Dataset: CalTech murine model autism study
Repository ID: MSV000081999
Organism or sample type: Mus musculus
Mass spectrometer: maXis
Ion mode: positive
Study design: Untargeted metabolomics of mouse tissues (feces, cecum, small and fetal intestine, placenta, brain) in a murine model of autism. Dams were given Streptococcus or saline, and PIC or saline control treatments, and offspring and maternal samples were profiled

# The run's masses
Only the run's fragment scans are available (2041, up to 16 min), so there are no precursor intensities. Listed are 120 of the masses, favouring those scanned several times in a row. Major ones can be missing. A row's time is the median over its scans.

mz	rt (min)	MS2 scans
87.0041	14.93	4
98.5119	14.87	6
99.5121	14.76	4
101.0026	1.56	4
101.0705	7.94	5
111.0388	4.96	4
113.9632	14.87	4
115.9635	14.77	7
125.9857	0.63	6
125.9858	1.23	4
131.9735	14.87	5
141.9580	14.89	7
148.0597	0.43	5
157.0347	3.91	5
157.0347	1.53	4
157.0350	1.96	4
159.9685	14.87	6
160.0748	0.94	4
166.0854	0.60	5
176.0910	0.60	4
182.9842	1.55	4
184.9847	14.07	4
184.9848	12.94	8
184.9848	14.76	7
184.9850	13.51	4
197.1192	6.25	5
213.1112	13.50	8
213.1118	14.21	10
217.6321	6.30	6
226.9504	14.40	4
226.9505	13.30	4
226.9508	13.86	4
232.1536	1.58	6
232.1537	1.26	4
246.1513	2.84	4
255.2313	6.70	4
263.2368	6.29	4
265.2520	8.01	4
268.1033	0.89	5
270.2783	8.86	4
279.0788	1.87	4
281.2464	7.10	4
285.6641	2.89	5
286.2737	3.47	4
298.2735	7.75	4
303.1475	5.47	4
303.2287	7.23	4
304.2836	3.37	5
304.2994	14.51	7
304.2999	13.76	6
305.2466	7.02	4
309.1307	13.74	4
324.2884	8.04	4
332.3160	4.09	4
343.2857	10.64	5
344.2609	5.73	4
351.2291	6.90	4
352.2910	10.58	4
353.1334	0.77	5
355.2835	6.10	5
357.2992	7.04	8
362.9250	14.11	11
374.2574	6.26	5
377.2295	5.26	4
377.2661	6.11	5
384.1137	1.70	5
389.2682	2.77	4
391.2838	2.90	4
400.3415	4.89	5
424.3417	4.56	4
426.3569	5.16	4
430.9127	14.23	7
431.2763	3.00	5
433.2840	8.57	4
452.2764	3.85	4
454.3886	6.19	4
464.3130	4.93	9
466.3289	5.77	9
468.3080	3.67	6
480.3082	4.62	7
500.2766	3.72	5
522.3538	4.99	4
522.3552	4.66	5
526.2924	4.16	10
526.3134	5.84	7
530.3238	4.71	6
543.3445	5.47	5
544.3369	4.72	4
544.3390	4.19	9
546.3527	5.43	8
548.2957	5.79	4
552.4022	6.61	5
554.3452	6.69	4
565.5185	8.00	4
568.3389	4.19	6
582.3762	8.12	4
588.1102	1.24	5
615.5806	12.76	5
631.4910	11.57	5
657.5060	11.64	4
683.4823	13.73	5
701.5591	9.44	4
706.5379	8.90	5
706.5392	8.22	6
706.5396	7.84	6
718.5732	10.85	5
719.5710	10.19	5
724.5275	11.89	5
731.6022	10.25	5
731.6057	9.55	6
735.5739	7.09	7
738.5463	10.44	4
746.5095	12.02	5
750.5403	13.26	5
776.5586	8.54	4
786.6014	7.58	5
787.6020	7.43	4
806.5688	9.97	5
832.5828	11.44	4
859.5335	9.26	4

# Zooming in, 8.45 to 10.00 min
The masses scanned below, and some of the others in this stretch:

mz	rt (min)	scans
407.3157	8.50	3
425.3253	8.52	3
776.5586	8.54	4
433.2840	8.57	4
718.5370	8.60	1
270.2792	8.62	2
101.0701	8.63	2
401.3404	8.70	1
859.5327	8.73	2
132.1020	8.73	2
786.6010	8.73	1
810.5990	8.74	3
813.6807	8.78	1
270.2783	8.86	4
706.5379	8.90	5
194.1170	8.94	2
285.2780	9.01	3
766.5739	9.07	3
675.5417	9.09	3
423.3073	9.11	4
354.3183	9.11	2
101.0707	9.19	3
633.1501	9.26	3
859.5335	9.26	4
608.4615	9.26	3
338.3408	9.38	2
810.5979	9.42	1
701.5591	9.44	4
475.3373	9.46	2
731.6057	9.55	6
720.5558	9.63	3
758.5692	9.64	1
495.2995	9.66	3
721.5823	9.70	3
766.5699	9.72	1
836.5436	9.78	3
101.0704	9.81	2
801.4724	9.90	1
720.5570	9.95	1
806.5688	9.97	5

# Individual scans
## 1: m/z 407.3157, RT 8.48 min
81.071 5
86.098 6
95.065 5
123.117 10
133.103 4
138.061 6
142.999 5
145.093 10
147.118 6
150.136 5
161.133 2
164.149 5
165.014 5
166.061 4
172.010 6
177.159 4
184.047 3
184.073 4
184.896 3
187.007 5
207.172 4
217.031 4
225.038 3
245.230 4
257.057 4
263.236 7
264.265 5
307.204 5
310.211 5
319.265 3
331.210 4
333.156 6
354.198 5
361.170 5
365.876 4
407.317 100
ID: Low-mass fragments fit 123.117 C9H15+, 81.071 C6H9+.

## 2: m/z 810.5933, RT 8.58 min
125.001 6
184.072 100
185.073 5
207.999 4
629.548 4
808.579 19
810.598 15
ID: Likely formula C46H84NO8P ([M+H]+, ion C46H85NO8P+).
Peaks: m/z 125.001 C2H6O4P+ | m/z 184.072 C5H15NO4P+ | m/z 207.999 C5H7NO6P+ | m/z 629.548 C41H73O4+ | m/z 810.598 precursor

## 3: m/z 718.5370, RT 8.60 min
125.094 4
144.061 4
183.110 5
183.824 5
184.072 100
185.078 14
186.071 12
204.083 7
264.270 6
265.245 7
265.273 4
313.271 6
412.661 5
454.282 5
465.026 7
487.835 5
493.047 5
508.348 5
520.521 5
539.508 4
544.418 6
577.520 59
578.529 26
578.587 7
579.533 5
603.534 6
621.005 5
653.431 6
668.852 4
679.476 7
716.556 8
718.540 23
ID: The ion is C39H77NO8P+.
Peaks: m/z 184.072 C5H15NO4P+ | m/z 264.270 C18H34N+ | m/z 313.271 C19H37O3+ | m/z 577.520 C37H69O4+ | m/z 578.529 C33H73NO4P+ | m/z 578.587 C38H76NO2+ | m/z 718.540 precursor

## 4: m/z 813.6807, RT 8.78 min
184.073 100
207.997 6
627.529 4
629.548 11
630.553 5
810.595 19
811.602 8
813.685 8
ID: [M+H]+ of SM 42:2;O2, C47H93N2O6P (rule-based lipid annotation).
Peaks: m/z 184.073 C5H15NO4P+ | m/z 813.685 precursor

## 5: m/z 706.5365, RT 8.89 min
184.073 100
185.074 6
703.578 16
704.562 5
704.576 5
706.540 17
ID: [M+H]+ of PC 30:0, C38H76NO8P (rule-based lipid annotation).
Peaks: m/z 184.073 C5H15NO4P+ | m/z 706.540 precursor

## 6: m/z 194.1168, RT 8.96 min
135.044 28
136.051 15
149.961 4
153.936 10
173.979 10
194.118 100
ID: The ion is C11H16NO2+.
Peaks: m/z 135.044 C8H7O2+ loss of C3H9N | m/z 194.118 precursor

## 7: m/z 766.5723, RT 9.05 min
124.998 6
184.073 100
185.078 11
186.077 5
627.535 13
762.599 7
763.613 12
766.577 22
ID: [M+H]+ of PC O-36:5, C44H80NO7P (rule-based lipid annotation).
Peaks: m/z 124.998 C2H6O4P+ | m/z 184.073 C5H15NO4P+ | m/z 627.535 C41H71O4+ | m/z 766.577 precursor

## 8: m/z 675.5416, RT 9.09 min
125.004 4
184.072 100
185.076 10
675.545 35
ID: Lipid: SM 32:1;O2 (C37H75N2O6P, [M+H]+). Only the total of carbons and double bonds is known.
Peaks: m/z 184.072 C5H15NO4P+ | m/z 675.545 precursor

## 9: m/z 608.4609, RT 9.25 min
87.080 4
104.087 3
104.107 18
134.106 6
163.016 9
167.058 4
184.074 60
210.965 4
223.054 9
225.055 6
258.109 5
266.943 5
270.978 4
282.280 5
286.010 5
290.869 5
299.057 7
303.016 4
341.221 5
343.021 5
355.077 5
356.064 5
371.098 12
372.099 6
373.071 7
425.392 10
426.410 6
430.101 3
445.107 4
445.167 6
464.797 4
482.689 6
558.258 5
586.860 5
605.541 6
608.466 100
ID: lysophosphatidylcholine; LPC 24:0; C32H66NO7P; [M+H]+.
Peaks: m/z 87.080 C5H11O+ | m/z 104.107 C5H14NO+ | m/z 282.280 C18H36NO+ | m/z 426.410 C30H52N+ | m/z 608.466 precursor

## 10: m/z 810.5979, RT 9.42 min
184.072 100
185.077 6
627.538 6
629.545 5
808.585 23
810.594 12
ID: Likely formula C46H84NO8P ([M+H]+, ion C46H85NO8P+).
Peaks: m/z 184.072 C5H15NO4P+ | m/z 627.538 C41H71O4+ | m/z 810.594 precursor

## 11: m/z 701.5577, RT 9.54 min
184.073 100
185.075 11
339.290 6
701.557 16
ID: Level 3: SM 34:2;O2 | C39H77N2O6P | [M+H]+.
Peaks: m/z 184.073 C5H15NO4P+ | m/z 701.557 precursor

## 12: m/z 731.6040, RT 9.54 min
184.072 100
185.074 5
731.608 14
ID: SM 36:1;O2, C41H83N2O6P, [M+H]+; sphingomyelin by its class-specific fragments.
Peaks: m/z 184.072 C5H15NO4P+ | m/z 731.608 precursor

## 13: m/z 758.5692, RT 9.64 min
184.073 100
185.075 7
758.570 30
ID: [M+H]+ of PC 34:2, C42H80NO8P (rule-based lipid annotation).
Peaks: m/z 184.073 C5H15NO4P+

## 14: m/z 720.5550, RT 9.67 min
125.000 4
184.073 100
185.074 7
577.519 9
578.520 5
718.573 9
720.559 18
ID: PC 31:0, C39H78NO8P, [M+H]+; phosphatidylcholine by its class-specific fragments.
Peaks: m/z 125.000 C2H6O4P+ | m/z 184.073 C5H15NO4P+ | m/z 577.519 C37H69O4+ | m/z 578.520 C33H73NO4P+ | m/z 720.559 precursor

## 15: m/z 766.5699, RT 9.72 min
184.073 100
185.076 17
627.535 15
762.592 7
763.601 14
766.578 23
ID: Lipid: PC O-36:5 (C44H80NO7P, [M+H]+). Sum composition; the individual chains are not resolved.
Peaks: m/z 184.073 C5H15NO4P+ | m/z 627.535 C41H71O4+ | m/z 766.578 precursor

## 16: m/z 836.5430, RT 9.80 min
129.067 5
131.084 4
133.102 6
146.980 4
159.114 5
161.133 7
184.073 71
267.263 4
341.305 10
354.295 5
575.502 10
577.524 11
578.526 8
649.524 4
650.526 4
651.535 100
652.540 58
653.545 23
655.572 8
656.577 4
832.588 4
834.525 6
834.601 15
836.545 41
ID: Likely formula C46H78NO10P ([M+H]+, ion C46H79NO10P+). Likely class: Glycerophospholipids.
Peaks: m/z 131.084 C10H11+ | m/z 133.102 C10H13+ | m/z 161.133 C12H17+ | m/z 184.073 C5H15NO4P+ | m/z 341.305 C21H41O3+ | m/z 575.502 C37H67O4+ | m/z 650.526 C39H73NO4P+ | m/z 652.540 C39H75NO4P+ | m/z 836.545 precursor

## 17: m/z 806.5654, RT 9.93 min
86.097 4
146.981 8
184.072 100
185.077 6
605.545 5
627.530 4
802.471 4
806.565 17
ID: Likely formula C46H80NO8P ([M+H]+, ion C46H81NO8P+).
Peaks: m/z 86.097 C5H12N+ | m/z 184.072 C5H15NO4P+ | m/z 627.530 C41H71O4+ | m/z 806.565 precursor

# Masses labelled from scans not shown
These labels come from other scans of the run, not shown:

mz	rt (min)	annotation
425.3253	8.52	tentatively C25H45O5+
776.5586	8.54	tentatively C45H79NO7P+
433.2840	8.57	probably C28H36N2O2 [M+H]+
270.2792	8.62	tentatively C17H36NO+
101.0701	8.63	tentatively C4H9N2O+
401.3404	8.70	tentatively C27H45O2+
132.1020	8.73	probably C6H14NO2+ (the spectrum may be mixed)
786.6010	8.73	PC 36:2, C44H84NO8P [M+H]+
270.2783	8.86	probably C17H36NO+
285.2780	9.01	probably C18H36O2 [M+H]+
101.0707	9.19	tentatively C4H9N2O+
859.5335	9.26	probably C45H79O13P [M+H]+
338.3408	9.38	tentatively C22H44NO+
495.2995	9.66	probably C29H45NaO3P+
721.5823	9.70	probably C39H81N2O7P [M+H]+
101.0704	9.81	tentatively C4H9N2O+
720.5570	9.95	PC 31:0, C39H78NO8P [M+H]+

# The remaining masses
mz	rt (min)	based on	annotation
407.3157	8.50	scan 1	unknown
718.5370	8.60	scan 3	C39H77NO8P+
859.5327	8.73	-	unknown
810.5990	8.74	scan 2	probably C46H84NO8P [M+H]+
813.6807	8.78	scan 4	SM 42:2;O2, C47H93N2O6P [M+H]+
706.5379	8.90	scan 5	PC 30:0, C38H76NO8P [M+H]+
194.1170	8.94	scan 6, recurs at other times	C11H16NO2+ (perhaps background, or a peak's tail)
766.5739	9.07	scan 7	PC O-36:5, C44H80NO7P [M+H]+
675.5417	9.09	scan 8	SM 32:1;O2, C37H75N2O6P [M+H]+
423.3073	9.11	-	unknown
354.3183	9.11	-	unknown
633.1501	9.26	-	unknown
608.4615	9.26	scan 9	LPC 24:0, C32H66NO7P [M+H]+
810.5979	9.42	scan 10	probably C46H84NO8P [M+H]+
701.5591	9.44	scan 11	SM 34:2;O2, C39H77N2O6P [M+H]+
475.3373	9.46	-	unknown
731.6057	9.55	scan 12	SM 36:1;O2, C41H83N2O6P [M+H]+
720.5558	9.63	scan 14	PC 31:0, C39H78NO8P [M+H]+
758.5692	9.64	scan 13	PC 34:2, C42H80NO8P [M+H]+
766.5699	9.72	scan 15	PC O-36:5, C44H80NO7P [M+H]+
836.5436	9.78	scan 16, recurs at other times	probably C46H78NO10P [M+H]+ (perhaps background, or a peak's tail)
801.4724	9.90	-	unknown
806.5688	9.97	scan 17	probably C46H80NO8P [M+H]+